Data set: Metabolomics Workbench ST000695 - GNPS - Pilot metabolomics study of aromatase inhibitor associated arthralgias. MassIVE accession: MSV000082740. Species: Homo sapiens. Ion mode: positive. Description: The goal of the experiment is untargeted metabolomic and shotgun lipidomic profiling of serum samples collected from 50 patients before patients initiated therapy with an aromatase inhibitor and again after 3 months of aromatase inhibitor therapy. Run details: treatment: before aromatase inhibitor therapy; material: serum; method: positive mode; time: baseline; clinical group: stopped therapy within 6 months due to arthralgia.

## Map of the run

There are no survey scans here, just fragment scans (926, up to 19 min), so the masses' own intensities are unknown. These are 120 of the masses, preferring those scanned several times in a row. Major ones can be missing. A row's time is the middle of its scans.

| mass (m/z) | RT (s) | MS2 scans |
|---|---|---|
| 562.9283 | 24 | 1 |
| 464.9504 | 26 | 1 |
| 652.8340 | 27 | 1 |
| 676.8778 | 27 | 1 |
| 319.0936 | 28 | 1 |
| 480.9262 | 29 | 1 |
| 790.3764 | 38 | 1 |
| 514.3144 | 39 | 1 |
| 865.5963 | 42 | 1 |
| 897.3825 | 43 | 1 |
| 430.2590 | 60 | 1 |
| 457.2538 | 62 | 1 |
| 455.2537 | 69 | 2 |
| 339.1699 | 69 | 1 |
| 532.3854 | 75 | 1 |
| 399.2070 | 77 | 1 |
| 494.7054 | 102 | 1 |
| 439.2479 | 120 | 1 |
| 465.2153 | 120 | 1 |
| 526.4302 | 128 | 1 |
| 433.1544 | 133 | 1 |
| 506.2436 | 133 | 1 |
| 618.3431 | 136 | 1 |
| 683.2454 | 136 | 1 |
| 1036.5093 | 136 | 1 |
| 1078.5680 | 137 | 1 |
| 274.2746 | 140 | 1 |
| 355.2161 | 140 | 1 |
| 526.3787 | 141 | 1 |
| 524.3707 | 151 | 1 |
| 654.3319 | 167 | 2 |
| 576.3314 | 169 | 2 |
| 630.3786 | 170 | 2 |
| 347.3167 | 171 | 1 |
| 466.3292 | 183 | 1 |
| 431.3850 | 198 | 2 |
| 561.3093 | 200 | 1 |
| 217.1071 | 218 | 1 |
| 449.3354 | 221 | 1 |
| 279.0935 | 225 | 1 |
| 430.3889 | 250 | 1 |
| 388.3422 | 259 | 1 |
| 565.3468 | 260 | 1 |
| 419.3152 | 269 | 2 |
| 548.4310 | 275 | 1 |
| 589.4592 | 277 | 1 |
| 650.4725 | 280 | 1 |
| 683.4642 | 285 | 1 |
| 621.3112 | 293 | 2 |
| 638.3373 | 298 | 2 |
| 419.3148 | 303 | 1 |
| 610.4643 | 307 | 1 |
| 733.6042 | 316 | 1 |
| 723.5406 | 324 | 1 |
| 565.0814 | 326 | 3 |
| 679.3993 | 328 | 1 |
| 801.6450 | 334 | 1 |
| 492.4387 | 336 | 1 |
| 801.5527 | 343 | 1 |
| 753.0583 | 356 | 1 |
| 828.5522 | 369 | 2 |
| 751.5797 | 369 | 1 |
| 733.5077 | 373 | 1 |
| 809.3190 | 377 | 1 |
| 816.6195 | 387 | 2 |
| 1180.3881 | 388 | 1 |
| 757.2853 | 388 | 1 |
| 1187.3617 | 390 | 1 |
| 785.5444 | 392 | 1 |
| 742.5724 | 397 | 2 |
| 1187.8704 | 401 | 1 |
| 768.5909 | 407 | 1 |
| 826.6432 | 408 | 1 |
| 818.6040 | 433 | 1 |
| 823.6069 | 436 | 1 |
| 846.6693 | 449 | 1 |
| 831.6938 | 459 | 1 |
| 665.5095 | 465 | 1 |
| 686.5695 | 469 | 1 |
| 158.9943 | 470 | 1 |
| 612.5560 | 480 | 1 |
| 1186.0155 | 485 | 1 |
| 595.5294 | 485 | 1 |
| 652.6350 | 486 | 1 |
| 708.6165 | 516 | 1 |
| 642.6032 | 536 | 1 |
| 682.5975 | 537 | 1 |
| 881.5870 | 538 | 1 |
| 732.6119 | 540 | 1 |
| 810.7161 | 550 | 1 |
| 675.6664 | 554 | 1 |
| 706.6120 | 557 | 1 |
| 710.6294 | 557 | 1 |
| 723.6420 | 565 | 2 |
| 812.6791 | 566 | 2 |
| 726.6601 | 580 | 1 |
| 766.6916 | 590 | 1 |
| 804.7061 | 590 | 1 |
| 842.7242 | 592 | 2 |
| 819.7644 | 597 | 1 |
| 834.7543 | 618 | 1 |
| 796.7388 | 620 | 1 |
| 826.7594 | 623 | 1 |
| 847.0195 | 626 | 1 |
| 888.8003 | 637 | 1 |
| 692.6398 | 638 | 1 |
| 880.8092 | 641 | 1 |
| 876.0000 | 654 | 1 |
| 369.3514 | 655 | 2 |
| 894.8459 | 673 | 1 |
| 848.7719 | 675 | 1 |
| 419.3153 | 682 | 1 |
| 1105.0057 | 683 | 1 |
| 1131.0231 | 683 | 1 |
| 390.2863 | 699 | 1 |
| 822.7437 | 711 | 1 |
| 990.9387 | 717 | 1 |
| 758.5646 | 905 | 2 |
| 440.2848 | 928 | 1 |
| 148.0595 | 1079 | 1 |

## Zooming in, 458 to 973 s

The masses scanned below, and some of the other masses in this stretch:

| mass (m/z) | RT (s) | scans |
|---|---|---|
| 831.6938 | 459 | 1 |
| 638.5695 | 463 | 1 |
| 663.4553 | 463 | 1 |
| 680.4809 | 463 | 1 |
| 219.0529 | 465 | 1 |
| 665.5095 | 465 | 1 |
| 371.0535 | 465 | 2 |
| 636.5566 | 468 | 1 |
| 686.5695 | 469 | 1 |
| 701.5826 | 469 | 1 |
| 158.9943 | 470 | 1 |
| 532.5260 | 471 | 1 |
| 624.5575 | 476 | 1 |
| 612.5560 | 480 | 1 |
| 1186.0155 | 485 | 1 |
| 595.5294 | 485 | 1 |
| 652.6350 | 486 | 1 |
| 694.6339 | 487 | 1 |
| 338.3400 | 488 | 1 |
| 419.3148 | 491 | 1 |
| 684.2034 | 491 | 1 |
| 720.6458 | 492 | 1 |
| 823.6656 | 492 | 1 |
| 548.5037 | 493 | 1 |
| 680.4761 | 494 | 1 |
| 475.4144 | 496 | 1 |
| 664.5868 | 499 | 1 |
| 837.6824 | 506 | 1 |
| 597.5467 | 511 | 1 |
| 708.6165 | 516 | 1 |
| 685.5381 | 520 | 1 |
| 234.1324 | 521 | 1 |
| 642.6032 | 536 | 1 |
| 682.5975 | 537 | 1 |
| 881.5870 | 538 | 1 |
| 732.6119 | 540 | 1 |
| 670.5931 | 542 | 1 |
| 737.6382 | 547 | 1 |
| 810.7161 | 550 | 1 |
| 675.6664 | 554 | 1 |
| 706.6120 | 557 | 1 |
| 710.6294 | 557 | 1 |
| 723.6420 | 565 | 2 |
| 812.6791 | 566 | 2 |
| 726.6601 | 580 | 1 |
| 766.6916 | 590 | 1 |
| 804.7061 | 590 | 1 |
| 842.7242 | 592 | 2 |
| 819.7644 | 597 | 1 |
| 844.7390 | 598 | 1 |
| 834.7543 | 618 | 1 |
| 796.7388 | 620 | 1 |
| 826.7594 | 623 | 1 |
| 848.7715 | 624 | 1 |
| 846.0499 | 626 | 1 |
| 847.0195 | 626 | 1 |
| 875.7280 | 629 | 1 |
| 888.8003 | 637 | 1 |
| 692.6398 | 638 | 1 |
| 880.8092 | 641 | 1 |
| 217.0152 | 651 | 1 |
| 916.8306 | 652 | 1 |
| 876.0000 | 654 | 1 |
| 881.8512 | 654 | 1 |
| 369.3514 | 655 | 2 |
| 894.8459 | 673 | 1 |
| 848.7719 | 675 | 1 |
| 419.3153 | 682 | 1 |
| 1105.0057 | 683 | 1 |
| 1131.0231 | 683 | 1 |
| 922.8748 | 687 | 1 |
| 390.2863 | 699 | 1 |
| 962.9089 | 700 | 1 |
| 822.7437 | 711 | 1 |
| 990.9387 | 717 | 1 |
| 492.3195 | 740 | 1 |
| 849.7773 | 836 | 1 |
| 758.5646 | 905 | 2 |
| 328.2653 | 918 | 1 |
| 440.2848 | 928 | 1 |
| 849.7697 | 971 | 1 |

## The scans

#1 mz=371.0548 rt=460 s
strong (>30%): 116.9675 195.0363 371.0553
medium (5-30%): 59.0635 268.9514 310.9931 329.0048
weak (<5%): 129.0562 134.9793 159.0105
Likely metal adduct ion. Confidence 0.78.

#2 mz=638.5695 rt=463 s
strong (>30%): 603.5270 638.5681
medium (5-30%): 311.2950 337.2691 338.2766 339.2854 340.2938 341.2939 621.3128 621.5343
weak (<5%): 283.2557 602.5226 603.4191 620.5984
Composition C39H76NO5+; not identified further.

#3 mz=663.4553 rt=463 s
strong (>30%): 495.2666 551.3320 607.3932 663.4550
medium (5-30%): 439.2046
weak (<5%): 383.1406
Putatively Tris(2,4-di-tert-butylphenyl)phosphate (C42H63O4P, [M+H]+): CC(C)(C)c1ccc(OP(=O)(Oc2ccc(C(C)(C)C)cc2C(C)(C)C)Oc2ccc(C(C)(C)C)cc2C(C)(C)C)c(C(C)(C)C)c1.
Fragment ions: m/z 663.4550 precursor; m/z 607.3932 C38H56O4P+; m/z 551.3320 C34H48O4P+; m/z 495.2666 C30H40O4P+; m/z 439.2046 C26H32O4P+; m/z 383.1406 C22H24O4P+

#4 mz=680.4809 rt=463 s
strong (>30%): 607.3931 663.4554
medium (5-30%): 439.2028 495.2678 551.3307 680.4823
Elutes with scan 3, and the two masses fit one molecule, C42H63O4P, as [M+H]+ there and [M+NH4]+ here. [M+NH4]+ of C42H63O4P; probably Tris(2,4-di-tert-butylphenyl)phosphate, CC(C)(C)c1ccc(OP(=O)(Oc2ccc(C(C)(C)C)cc2C(C)(C)C)Oc2ccc(C(C)(C)C)cc2C(C)(C)C)c(C(C)(C)C)c1 or a near isomer. Confidence 0.78. Class: Organic phosphoric acids and derivatives.
Chance of each structure for C42H63O4P [M+NH4]+: Tris(2,4-di-tert-butylphenyl)phosphate, CC(C)(C)c1ccc(OP(=O)(Oc2ccc(C(C)(C)C)cc2C(C)(C)C)Oc2ccc(C(C)(C)C)cc2C(C)(C)C)c(C(C)(C)C)c1, p=0.37; tris(3,5-ditert-butylphenyl) phosphate, CC(C)(C)c1cc(OP(=O)(Oc2cc(C(C)(C)C)cc(C(C)(C)C)c2)Oc2cc(C(C)(C)C)cc(C(C)(C)C)c2)cc(C(C)(C)C)c1, p=0.04; not listed, p=0.59
Fragment ions: m/z 680.4823 precursor; m/z 663.4554 C42H64O4P+; m/z 607.3931 C38H56O4P+; m/z 551.3307 C34H48O4P+; m/z 495.2678 C30H40O4P+; m/z 439.2028 C26H32O4P+

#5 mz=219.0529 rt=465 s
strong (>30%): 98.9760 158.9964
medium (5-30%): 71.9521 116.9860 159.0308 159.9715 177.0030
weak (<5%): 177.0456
Likely metal adduct ion. Confidence 0.60.

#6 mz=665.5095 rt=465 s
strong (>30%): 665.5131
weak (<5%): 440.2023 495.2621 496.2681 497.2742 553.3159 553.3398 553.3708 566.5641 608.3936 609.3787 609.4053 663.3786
Composition C41H70NaO5+; not identified further. Another ion of the same compound would help confirm this.

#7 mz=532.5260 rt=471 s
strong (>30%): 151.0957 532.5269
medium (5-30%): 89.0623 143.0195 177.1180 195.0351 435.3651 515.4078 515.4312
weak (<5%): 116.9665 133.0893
Tentative composition C32H70NO4+. A better scan would help confirm this.

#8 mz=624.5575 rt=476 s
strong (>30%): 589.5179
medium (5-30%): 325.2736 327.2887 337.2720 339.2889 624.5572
C38H74NO5+; most likely C38H70O5 as [M+NH4]+. No structure assigned. Confidence 0.99.
Fragment ions: m/z 624.5572 precursor; m/z 589.5179 C38H69O4+; m/z 339.2889 C21H39O3+; m/z 327.2887 C20H39O3+; m/z 325.2736 C20H37O3+

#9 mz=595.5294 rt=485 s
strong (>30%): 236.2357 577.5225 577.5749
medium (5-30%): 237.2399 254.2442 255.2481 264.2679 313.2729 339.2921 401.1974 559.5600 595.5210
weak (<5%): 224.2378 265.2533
Tentative composition C37H71O5+. Some main peaks are unassigned, so the spectrum may be mixed.

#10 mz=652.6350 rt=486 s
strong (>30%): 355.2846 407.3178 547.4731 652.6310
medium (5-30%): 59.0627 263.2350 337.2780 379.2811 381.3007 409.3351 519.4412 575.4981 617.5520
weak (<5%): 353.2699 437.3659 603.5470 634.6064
Likely inorganic or metal-containing ion. A better scan would help confirm this. Confidence 0.72.

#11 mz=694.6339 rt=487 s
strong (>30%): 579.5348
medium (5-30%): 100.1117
Tentative composition C43H84NO5+. Confidence 0.70.
Fragment ions: m/z 579.5348 C37H71O4+; m/z 100.1117 C6H14N+

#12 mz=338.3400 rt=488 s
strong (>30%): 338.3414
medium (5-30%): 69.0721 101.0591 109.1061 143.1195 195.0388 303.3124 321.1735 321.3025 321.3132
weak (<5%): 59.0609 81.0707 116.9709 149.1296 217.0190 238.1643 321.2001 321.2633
Composition C22H44NO+; not identified further. A better scan would help confirm this.

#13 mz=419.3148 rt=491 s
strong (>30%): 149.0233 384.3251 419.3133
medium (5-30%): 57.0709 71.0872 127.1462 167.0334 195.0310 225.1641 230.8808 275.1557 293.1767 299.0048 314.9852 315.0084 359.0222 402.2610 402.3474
C26H43O4+; most likely C26H42O4 as [M+H]+. No structure assigned.

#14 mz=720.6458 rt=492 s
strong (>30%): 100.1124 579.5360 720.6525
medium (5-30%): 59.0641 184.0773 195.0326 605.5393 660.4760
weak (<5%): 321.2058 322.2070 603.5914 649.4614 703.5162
Tentative composition C45H86NO5+. A better scan would help confirm this. Confidence 0.73.
Chance of each structure for C45H85NO5 [M+H]+: CCCCCCCCC=CCCCCCCCC(=O)OCC(COCCN(CC)CC)OC(=O)CCCCCCCC=CCCCCCCCC, p=0.16; not listed, p=0.84
Fragment ions: m/z 720.6525 precursor; m/z 603.5914 C44H75+; m/z 579.5360 C37H71O4+; m/z 321.2058 C19H29O4+; m/z 184.0773 C12H10NO+; m/z 100.1124 C6H14N+

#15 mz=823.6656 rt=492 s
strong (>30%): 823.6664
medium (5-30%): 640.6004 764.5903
[M+Na]+ of SM 41:1;O2, C46H93N2O6P. Confidence 0.95.
Fragment ions: m/z 823.6664 precursor; m/z 764.5903 C43H84NNaO6P+

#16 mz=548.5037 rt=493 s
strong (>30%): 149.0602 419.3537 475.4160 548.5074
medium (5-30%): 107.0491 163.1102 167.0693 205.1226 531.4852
[M+NH4]+ of C35H62O3; probably Irganox 1076, CCCCCCCCCCCCCCCCCCOC(=O)CCc1cc(C(C)(C)C)c(O)c(C(C)(C)C)c1 or a near isomer. Confidence 0.77.
Fragment ions: m/z 548.5074 precursor; m/z 475.4160 C31H55O3+; m/z 419.3537 C27H47O3+; m/z 205.1226 C13H17O2+; m/z 149.0602 C9H9O2+; m/z 107.0491 C7H7O+

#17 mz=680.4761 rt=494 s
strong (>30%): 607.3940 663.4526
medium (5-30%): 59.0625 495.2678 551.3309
[M+NH4]+ of C42H63O4P; probably Tris(2,4-di-tert-butylphenyl)phosphate, CC(C)(C)c1ccc(OP(=O)(Oc2ccc(C(C)(C)C)cc2C(C)(C)C)Oc2ccc(C(C)(C)C)cc2C(C)(C)C)c(C(C)(C)C)c1 or a near isomer. Confidence 0.78.
Chance of each structure for C42H63O4P [M+NH4]+: Tris(2,4-di-tert-butylphenyl)phosphate, CC(C)(C)c1ccc(OP(=O)(Oc2ccc(C(C)(C)C)cc2C(C)(C)C)Oc2ccc(C(C)(C)C)cc2C(C)(C)C)c(C(C)(C)C)c1, p=0.37; tris(3,5-ditert-butylphenyl) phosphate, CC(C)(C)c1cc(OP(=O)(Oc2cc(C(C)(C)C)cc(C(C)(C)C)c2)Oc2cc(C(C)(C)C)cc(C(C)(C)C)c2)cc(C(C)(C)C)c1, p=0.04; not listed, p=0.59
Fragment ions: m/z 663.4526 C42H64O4P+; m/z 607.3940 C38H56O4P+; m/z 551.3309 C34H48O4P+; m/z 495.2678 C30H40O4P+

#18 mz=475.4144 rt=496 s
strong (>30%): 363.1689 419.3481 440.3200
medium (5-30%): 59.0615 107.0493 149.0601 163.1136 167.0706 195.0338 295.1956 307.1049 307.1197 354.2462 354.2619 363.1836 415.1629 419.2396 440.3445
Composition C31H55O3+; not identified further. A better scan would help confirm this.

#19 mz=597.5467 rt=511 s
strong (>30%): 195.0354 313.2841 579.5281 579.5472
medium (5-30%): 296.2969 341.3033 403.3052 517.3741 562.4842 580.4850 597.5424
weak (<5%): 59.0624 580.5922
Tentative composition C37H73O5+.

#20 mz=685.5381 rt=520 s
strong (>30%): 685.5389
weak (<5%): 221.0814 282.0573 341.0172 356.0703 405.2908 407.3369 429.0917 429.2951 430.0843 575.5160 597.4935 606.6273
Composition C41H74NaO6+; not identified further. Another ion of the same compound would help confirm this.

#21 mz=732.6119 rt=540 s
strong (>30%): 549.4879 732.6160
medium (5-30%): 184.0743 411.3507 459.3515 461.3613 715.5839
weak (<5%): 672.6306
Tentative composition C45H82NO6+. A better scan would help confirm this. Confidence 0.65.
Fragment ions: m/z 732.6160 precursor; m/z 715.5839 C45H79O6+; m/z 549.4879 C35H65O4+; m/z 461.3613 C29H49O4+

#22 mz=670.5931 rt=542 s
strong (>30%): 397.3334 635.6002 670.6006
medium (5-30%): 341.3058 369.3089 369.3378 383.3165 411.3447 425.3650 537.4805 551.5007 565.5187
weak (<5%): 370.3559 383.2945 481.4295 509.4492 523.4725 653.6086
Tentative composition C40H80NO6+.
Fragment ions: m/z 670.6006 precursor; m/z 565.5187 C36H69O4+; m/z 551.5007 C35H67O4+; m/z 523.4725 C33H63O4+; m/z 481.4295 C30H57O4+; m/z 425.3650 C26H49O4+; m/z 397.3334 C24H45O4+; m/z 383.3165 C23H43O4+; m/z 369.3378 C23H45O3+; m/z 341.3058 C21H41O3+

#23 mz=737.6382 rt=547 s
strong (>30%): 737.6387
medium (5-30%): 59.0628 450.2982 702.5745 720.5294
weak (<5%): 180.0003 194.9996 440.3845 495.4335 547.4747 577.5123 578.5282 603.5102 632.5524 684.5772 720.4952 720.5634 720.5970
Tentative composition C44H85N2O6+. Another ion of the same compound would help confirm this.

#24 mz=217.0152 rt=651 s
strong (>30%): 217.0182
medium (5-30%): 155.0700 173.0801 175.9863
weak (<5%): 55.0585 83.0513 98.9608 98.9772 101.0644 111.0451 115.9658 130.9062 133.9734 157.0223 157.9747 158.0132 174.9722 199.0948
No annotation.

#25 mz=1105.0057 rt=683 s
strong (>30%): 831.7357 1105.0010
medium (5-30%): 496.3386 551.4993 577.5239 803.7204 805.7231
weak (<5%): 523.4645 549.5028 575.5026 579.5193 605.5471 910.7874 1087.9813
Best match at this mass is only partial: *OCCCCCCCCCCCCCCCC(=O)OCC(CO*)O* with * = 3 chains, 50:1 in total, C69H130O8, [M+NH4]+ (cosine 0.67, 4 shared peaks).

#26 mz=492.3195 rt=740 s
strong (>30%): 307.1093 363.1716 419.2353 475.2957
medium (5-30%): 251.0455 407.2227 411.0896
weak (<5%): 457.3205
Precursor loses NH3 to 475.2957. Formula candidates: C30H42N3O3+, score 0.30.

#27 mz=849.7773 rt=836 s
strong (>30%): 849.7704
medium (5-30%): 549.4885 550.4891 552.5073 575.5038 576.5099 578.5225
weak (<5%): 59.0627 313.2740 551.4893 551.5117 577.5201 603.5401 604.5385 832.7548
Tentative composition C53H102NO6+.

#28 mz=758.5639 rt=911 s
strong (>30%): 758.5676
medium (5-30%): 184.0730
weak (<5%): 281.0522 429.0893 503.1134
Tentatively the lipid PC 34:2 (C42H80NO8P, [M+H]+). Confidence 0.52.
Fragment ions: m/z 758.5676 precursor; m/z 184.0730 C5H15NO4P+

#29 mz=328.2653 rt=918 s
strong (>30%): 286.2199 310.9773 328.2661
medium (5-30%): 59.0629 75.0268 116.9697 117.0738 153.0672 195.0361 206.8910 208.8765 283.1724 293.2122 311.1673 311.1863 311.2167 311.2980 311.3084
Precursor loses C3H6 to 286.2199.

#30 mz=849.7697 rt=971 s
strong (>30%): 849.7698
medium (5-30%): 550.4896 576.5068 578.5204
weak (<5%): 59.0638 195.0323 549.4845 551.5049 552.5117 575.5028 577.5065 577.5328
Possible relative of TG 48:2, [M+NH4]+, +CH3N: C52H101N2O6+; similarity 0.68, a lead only.

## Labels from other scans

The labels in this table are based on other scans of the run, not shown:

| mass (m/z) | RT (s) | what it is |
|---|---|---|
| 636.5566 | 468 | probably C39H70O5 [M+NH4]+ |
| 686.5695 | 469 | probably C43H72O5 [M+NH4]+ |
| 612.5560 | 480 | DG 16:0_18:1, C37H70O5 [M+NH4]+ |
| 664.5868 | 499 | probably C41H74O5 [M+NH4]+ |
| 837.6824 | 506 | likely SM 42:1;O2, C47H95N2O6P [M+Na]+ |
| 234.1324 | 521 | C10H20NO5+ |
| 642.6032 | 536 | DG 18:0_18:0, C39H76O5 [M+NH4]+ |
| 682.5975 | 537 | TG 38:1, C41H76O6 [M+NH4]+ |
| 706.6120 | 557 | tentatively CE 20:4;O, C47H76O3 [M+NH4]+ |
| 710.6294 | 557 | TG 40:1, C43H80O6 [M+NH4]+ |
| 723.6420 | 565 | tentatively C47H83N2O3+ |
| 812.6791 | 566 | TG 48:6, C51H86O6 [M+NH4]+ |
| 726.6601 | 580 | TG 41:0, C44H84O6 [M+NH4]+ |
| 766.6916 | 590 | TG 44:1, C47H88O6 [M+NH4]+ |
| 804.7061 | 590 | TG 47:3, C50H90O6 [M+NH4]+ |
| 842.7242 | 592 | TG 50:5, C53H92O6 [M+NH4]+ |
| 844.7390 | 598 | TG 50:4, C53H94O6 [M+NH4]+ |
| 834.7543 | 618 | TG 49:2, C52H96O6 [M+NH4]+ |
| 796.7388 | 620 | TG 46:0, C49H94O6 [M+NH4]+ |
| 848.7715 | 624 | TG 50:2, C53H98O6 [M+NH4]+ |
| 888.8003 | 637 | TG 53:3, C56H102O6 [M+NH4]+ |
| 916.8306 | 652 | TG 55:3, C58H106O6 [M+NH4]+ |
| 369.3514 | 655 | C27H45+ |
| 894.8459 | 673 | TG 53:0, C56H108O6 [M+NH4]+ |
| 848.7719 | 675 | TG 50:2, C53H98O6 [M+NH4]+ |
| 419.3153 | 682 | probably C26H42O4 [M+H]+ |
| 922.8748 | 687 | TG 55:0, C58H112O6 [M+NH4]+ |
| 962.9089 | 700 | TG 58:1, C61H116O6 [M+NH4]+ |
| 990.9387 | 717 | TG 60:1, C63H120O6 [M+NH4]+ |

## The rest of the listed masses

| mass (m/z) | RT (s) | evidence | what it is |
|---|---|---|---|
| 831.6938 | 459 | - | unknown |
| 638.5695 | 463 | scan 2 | probably C39H76NO5+ |
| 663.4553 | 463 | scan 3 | putatively Tris(2,4-di-tert-butylphenyl)phosphate, C42H63O4P [M+H]+, usually a lab contaminant |
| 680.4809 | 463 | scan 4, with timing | probably [M+NH4]+ of the molecule that gives 663.4553 (putatively Tris(2,4-di-tert-butylphenyl)phosphate), usually a lab contaminant |
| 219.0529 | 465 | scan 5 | probably a metal adduct ion |
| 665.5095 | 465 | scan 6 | probably C41H70NaO5+ |
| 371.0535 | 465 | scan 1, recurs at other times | probably a metal adduct ion (perhaps background, or a peak's tail) |
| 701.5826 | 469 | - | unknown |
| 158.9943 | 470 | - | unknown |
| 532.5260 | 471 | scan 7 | tentatively C32H70NO4+ |
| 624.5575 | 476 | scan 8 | probably C38H70O5 [M+NH4]+ |
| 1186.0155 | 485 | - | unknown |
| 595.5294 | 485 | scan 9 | tentatively C37H71O5+ (the spectrum may be mixed) |
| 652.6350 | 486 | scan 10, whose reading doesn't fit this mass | unknown |
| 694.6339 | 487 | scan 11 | tentatively C43H84NO5+ |
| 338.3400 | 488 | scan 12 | probably C22H44NO+ |
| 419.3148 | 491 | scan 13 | probably C26H42O4 [M+H]+ |
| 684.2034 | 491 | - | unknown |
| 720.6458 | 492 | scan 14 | tentatively C45H86NO5+ |
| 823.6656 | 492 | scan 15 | SM 41:1;O2, C46H93N2O6P [M+Na]+ |
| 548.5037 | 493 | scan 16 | likely Irganox 1076 or an isomer, C35H62O3 [M+NH4]+, usually a lab contaminant |
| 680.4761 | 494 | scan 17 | likely Tris(2,4-di-tert-butylphenyl)phosphate or an isomer, C42H63O4P [M+NH4]+, usually a lab contaminant |
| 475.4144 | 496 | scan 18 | probably C31H55O3+ |
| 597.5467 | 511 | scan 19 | tentatively C37H73O5+ |
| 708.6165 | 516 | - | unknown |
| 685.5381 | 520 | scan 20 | probably C41H74NaO6+ |
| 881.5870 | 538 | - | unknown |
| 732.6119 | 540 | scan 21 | tentatively C45H82NO6+ |
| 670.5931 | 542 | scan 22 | tentatively C40H80NO6+ |
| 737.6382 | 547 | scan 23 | tentatively C44H85N2O6+ |
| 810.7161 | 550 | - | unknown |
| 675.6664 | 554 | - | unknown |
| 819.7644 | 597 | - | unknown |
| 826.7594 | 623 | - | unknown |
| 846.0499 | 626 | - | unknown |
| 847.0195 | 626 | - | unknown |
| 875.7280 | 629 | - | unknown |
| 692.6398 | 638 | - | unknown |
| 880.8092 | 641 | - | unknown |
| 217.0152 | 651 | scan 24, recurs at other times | unknown (perhaps background, or a peak's tail) |
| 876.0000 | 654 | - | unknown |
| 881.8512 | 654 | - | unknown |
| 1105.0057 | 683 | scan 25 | unknown |
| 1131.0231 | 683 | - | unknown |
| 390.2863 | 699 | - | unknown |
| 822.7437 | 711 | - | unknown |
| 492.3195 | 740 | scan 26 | unknown |
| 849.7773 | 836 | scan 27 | perhaps an isotope peak of C53H102NO6+ |
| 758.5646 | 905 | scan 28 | tentatively PC 34:2, C42H80NO8P [M+H]+ |
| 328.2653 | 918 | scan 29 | unknown |
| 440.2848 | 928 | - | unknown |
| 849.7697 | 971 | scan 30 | unknown |

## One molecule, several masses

- At 463 s, 2 masses probably come from one molecule, putatively Tris(2,4-di-tert-butylphenyl)phosphate (C42H63O4P), usually a lab contaminant: 663.4553 [M+H]+ and 680.4809 [M+NH4]+.